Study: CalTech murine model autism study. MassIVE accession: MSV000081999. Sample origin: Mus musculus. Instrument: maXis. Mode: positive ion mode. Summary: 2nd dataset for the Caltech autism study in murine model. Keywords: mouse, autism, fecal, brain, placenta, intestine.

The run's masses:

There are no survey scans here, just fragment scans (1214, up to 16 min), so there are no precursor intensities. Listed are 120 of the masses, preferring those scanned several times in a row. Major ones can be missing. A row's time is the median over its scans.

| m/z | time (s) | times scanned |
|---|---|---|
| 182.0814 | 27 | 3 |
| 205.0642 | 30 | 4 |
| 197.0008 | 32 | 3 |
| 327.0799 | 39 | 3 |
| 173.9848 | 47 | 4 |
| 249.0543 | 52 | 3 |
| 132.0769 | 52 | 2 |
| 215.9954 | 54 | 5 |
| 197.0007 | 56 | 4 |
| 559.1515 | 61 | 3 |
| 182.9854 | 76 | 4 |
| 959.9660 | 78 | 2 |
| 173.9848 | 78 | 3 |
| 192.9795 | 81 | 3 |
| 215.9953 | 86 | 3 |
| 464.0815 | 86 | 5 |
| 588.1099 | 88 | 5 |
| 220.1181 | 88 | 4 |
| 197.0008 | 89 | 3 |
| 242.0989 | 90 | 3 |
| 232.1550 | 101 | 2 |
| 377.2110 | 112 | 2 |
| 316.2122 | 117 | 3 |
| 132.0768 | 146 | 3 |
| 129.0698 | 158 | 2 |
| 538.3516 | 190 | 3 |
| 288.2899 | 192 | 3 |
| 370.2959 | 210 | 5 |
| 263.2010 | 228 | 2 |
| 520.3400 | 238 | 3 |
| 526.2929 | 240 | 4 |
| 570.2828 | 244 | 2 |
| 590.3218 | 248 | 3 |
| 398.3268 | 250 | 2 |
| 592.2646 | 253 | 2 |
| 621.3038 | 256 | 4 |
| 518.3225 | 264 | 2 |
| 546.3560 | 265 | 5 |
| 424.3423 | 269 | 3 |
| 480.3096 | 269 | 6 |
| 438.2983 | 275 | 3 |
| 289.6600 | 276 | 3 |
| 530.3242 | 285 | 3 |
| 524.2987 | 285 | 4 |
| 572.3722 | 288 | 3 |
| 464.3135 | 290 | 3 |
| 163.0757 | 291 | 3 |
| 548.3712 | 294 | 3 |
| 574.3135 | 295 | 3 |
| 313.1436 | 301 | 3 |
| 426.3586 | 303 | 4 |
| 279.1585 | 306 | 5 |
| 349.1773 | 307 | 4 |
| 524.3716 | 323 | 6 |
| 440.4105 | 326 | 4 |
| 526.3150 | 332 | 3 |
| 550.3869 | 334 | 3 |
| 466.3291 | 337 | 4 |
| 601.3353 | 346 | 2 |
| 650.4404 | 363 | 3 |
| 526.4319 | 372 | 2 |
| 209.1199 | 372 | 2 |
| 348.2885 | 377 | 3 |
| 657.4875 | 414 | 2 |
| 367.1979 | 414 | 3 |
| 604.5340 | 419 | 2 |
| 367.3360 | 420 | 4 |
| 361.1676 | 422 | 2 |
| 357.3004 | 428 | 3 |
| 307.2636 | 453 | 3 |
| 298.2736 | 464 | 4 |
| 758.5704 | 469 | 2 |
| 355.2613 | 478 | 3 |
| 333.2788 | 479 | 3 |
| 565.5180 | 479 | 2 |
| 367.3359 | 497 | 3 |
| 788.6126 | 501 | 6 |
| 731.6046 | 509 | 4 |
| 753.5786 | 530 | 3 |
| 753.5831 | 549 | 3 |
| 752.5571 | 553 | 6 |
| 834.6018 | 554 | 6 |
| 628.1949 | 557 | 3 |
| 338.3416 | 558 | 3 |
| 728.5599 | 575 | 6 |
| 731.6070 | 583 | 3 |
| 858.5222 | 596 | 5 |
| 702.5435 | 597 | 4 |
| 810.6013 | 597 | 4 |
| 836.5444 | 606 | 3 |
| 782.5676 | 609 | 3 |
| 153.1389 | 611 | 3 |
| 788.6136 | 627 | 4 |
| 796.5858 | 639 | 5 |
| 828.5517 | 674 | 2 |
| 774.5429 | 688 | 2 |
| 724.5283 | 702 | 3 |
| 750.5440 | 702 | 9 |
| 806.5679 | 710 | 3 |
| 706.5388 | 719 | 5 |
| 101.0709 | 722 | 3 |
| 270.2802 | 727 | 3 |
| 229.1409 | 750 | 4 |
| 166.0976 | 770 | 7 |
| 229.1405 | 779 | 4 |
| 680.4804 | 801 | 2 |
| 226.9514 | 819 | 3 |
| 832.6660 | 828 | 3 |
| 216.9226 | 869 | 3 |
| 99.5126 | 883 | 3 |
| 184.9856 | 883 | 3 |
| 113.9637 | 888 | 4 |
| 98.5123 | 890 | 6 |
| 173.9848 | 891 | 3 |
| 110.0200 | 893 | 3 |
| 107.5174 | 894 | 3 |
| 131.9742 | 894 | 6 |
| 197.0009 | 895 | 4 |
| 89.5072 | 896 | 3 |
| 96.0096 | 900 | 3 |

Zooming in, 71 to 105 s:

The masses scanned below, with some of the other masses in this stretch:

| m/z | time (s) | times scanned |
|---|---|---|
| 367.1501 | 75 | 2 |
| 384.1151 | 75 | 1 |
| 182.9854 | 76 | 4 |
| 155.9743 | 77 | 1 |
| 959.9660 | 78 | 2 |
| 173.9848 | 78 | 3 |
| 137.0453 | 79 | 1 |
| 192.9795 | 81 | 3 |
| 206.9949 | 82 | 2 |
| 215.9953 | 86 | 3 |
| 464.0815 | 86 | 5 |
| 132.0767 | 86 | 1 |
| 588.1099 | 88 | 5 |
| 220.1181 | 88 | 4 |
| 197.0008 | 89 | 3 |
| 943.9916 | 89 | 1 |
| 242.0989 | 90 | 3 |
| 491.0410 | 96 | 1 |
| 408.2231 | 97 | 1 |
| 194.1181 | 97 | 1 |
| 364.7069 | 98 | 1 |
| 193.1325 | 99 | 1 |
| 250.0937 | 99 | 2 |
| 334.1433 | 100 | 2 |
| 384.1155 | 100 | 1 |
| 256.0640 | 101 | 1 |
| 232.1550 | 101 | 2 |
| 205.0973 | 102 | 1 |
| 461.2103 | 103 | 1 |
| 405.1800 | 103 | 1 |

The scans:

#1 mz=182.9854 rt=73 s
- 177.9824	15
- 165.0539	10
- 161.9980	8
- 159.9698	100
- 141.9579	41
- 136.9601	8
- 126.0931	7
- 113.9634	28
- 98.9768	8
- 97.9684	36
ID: Reads as inorganic or metal-containing ion. (p = 0.80)

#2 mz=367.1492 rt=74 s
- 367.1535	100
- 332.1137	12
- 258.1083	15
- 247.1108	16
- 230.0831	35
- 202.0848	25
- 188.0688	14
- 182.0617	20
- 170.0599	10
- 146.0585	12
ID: Neutral losses: H2O + NH3 to 332.1137.

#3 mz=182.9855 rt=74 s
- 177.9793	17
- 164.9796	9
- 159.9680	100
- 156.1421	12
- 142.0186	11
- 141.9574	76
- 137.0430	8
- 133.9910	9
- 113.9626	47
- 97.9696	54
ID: Reads as inorganic or metal-containing ion. (p = 0.80)

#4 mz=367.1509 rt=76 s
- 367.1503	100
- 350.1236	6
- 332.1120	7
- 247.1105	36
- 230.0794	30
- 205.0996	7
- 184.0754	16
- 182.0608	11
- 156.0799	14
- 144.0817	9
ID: Neutral losses: NH3 to 350.1236, C6H10O5 to 205.0996. Low-mass fragments fit 144.0817 C10H10N+.

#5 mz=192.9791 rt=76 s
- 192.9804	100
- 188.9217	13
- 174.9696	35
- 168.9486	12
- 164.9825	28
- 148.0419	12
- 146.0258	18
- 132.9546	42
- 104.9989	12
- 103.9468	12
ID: Neutral losses: H2O to 174.9696.

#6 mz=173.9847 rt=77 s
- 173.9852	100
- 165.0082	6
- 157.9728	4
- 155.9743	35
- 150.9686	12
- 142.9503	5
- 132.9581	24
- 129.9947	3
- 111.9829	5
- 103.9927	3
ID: Reads as inorganic or metal-containing ion. (p = 0.80)

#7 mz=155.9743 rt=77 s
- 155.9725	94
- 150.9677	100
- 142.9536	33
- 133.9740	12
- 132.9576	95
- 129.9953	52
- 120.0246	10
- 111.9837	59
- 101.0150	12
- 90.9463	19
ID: Reads as inorganic or metal-containing ion. (p = 0.80)

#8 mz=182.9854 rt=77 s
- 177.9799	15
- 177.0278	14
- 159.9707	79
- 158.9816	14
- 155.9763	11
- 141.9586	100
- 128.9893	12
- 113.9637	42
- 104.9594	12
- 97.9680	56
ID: Reads as inorganic or metal-containing ion. (p = 0.80)

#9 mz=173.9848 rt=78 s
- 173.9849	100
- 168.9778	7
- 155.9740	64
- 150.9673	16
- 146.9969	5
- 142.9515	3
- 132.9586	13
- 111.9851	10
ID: Reads as inorganic or metal-containing ion. (p = 0.80)

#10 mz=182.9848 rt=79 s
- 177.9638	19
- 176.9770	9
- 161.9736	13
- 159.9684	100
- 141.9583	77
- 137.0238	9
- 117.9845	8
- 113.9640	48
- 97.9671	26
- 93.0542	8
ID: Reads as inorganic or metal-containing ion. (p = 0.80)

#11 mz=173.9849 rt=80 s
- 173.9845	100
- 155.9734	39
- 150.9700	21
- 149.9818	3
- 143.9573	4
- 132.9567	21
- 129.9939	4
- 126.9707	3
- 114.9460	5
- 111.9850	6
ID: Reads as inorganic or metal-containing ion. (p = 0.80)

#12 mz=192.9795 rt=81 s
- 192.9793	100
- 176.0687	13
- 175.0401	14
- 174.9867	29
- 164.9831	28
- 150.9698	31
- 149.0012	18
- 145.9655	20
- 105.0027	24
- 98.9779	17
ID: Neutral losses: C2H2O to 150.9698.

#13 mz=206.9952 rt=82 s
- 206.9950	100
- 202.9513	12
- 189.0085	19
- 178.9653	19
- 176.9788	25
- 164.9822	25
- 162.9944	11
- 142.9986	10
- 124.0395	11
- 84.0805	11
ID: Neutral losses: C2H4 to 178.9653. Low-mass fragments fit 142.9986 C5H3O5+.

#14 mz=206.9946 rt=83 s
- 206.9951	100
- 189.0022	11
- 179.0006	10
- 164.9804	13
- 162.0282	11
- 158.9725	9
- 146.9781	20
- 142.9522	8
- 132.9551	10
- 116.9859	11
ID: Reads as inorganic or metal-containing ion. (p = 0.65)

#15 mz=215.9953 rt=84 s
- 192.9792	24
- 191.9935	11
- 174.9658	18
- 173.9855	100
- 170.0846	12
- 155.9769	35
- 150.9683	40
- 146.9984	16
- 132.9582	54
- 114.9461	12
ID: Reads as inorganic or metal-containing ion. (p = 0.80)

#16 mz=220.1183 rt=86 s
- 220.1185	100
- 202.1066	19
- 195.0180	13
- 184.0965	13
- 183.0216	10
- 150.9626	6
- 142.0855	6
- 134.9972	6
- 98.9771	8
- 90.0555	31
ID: [M+H]+ of C9H17NO5; best candidate, uncertain: pantothenic acid, CC(C)(CO)C(O)C(=O)NCCC(=O)O.

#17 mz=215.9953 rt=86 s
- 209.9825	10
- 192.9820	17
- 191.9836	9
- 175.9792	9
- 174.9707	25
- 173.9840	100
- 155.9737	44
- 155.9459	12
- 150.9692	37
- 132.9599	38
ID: Reads as inorganic or metal-containing ion. (p = 0.80)

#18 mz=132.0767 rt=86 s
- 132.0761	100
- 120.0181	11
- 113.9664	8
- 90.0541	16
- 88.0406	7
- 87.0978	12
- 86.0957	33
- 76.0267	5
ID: Composition C4H10N3O2+; not identified further. This scan alone may not settle the call.

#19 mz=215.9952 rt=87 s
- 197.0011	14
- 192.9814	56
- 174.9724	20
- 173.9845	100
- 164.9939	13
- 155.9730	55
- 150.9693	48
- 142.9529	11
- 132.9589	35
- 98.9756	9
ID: Reads as inorganic or metal-containing ion. (p = 0.80)

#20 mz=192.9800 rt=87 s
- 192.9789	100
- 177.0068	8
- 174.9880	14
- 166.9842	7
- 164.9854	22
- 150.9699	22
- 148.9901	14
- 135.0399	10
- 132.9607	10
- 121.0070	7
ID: Reads as inorganic or metal-containing ion. (p = 0.65)

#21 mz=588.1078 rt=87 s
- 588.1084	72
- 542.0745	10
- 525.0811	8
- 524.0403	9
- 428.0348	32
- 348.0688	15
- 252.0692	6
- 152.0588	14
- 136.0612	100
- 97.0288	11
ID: Best ion formula, uncertain: C17H28N5O14P2+. (p = 0.58).
Peak assignments: 588.1084 = precursor | 525.0811 = C16H23N4O12P2+ | 97.0288 = C5H5O2+
Chance of each structure for C17H27N5O14P2 [M+H]+: 0.37 Nc1ncnc2c1ncn2C1OC(COP(=O)(O)CP(=O)(O)OC2OC(CO)C(O)C(O)C2O)C(O)C1O | 0.07 Nc1ncnc2c1ncn2C1OC(COP(=O)(O)OP(=O)(O)OC2CC(CO)C(O)C(O)C2O)C(O)C1O | 0.03 CCOC1OC(COP(=O)(O)OP(=O)(O)OCC2OC(n3cnc4c(N)ncnc43)C(O)C2O)C(O)C1O | 0.53 not listed

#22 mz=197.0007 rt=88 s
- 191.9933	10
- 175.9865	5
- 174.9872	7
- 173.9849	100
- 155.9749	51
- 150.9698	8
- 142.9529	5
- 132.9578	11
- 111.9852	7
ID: Reads as inorganic or metal-containing ion. (p = 0.80)

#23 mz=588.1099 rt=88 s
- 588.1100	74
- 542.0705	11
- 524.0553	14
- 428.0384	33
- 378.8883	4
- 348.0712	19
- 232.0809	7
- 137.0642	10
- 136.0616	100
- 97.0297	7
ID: [M+H]+ of C17H27N5O14P2; probably CCOC1OC(COP(=O)(O)OP(=O)(O)OCC2OC(n3cnc4c(N)ncnc43)C(O)C2O)C(O)C1O or a near isomer. (p = 0.71).
Peak assignments: 588.1100 = precursor | 542.0705 = C15H22N5O13P2+

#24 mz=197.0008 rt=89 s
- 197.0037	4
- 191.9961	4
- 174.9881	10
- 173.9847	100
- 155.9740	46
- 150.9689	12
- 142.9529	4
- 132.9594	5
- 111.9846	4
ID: Reads as inorganic or metal-containing ion. (p = 0.80)

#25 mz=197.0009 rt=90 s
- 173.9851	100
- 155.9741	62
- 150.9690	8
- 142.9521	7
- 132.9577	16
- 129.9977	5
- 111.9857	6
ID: Reads as inorganic or metal-containing ion. (p = 0.80)

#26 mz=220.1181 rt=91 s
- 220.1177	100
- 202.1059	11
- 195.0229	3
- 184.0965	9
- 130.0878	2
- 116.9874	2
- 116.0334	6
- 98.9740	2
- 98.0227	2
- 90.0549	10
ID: Composition C9H18NO5+; not identified further.

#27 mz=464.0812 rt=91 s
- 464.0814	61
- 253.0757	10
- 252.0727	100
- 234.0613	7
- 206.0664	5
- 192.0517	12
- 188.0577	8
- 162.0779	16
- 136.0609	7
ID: [M+H]+ of 2-[[9-[(2S,3S,4R,5R)-3,4-dihydroxy-5-(phosphonooxymethyl)oxolan-2-yl]purin-6-yl]amino]butanedioic acid (C14H18N5O11P); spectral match. C(=O)(O)CC(Nc1ncnc2c1ncn2C1OC(COP(=O)(O)O)C(O)C1O)C(=O)O.
Peak assignments: 464.0814 = precursor | 192.0517 = C7H6N5O2+ | 162.0779 = C7H8N5+ | 136.0609 = C4H10NO4+

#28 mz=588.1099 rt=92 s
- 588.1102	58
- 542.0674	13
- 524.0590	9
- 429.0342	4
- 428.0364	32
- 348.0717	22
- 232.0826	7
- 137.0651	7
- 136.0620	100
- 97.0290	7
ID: Tentatively CCOC1OC(COP(=O)(O)OP(=O)(O)OCC2OC(n3cnc4c(N)ncnc43)C(O)C2O)C(O)C1O or a related isomer (C17H27N5O14P2, [M+H]+). (p = 0.69).
Peak assignments: 588.1102 = precursor | 542.0674 = C15H22N5O13P2+ | 524.0590 = C15H20N5O12P2+ | 136.0620 = C5H6N5+ | 97.0290 = C5H5O2+

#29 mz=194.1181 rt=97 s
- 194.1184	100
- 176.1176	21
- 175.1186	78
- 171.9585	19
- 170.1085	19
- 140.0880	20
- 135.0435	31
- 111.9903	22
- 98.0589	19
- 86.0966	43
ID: Best ion formula, uncertain: C11H16NO2+.

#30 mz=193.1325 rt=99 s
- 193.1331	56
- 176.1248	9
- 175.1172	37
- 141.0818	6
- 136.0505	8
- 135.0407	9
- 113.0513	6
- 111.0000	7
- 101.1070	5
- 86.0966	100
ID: Low-mass fragments fit 101.1070 C5H13N2+, 86.0966 C5H12N+. Often a marker: 86.0966 (leucine or isoleucine immonium); isomers are possible.

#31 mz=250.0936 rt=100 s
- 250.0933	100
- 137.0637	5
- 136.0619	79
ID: Composition C10H12N5O3+; not identified further. (p = 1.00).
Peak assignments: 250.0933 = precursor | 136.0619 = C5H6N5+

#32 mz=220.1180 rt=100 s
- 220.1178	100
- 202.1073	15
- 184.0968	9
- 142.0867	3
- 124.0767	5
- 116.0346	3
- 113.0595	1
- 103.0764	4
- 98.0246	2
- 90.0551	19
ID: [M+H]+ of pantothenic acid (C9H17NO5); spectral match. CC(C)(CO)C(O)C(=O)NCCC(=O)O.
Peak assignments: 220.1178 = precursor | 202.1073 = C9H16NO4+ | 184.0968 = C9H14NO3+ | 142.0867 = C7H12NO2+ | 124.0767 = C7H10NO+ | 116.0346 = C4H6NO3+ from *C(=O)NCCC(=O)O | 113.0595 = C6H9O2+ | 103.0764 = C5H11O2+ from *C(O)C(C)(C)CO | 98.0246 = C4H4NO2+ | 90.0551 = C3H8NO2+

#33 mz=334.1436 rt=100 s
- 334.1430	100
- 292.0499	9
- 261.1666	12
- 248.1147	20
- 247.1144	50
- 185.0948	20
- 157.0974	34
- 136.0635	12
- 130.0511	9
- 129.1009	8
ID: Best ion formula, uncertain: C13H24N3O5S+.

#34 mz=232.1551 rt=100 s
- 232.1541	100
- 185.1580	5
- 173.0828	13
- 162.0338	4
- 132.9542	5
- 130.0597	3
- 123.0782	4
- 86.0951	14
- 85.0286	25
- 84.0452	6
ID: Best ion formula, uncertain: C11H22NO4+.

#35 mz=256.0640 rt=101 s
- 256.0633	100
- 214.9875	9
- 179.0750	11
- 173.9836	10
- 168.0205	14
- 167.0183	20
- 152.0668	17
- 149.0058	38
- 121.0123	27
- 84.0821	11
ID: Best ion formula, uncertain: C11H14NO4S+.

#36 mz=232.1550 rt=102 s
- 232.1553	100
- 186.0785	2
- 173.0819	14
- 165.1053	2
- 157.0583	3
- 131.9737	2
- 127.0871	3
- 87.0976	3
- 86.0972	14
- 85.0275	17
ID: Composition C11H22NO4+; not identified further.

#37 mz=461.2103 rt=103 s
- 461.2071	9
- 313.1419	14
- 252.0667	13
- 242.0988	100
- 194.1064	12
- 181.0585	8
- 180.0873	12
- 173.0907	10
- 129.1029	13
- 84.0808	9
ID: Best ion formula, uncertain: C18H34N2NaO10+. Another ion of the same compound would help confirm this. (p = 0.62).
Peak assignments: 461.2071 = precursor | 252.0667 = C15H10NO3+ | 181.0585 = C6H10N2NaO3+ | 180.0873 = C6H14NO5+ | 173.0907 = C5H14N2NaO3+ | 129.1029 = C6H13N2O+ | 84.0808 = C5H10N+

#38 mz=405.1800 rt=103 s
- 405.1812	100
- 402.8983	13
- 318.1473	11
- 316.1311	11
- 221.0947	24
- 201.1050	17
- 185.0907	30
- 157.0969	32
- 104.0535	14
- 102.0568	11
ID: Unassigned.

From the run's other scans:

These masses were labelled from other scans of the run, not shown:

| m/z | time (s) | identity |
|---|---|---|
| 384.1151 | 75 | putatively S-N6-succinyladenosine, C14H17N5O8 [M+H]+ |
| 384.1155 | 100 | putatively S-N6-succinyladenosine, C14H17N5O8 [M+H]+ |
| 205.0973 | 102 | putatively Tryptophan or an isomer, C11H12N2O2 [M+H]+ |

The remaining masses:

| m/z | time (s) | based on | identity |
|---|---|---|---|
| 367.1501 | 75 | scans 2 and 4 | unknown |
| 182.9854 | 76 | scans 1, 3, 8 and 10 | probably an inorganic or metal-containing ion |
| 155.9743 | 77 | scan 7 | probably an inorganic or metal-containing ion |
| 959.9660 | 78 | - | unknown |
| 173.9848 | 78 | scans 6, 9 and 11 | probably an inorganic or metal-containing ion |
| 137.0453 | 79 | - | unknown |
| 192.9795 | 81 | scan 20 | probably an inorganic or metal-containing ion |
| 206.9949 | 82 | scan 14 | probably an inorganic or metal-containing ion |
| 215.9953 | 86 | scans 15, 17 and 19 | probably an inorganic or metal-containing ion |
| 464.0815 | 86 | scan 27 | putatively 2-[[9-[(2S,3S,4R,5R)-3,4-dihydroxy-5-(phosphonooxymethyl)oxolan-2-yl]purin-6-yl]amino]butanedioic acid, C14H18N5O11P [M+H]+ |
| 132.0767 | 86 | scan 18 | probably C4H10N3O2+ |
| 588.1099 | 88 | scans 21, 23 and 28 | likely CCOC1OC(COP(=O)(O)OP(=O)(O)OCC2OC(n3cnc4c(N)ncnc43)C(O)C2O)C(O)C1O or an isomer, C17H27N5O14P2 [M+H]+ |
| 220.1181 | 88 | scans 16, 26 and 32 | putatively pantothenic acid, C9H17NO5 [M+H]+ |
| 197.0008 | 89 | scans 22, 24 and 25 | probably an inorganic or metal-containing ion |
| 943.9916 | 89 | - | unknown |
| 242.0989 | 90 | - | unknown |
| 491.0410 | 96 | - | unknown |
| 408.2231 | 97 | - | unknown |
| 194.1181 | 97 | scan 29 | tentatively C11H16NO2+ |
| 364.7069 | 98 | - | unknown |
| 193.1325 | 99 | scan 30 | unknown |
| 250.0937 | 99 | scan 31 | C10H12N5O3+ |
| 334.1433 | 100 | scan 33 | tentatively C13H24N3O5S+ |
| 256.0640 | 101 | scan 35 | tentatively C11H14NO4S+ |
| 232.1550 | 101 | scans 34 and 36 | tentatively C11H22NO4+ |
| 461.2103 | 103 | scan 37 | tentatively C18H34N2NaO10+ |
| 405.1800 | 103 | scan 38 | unknown |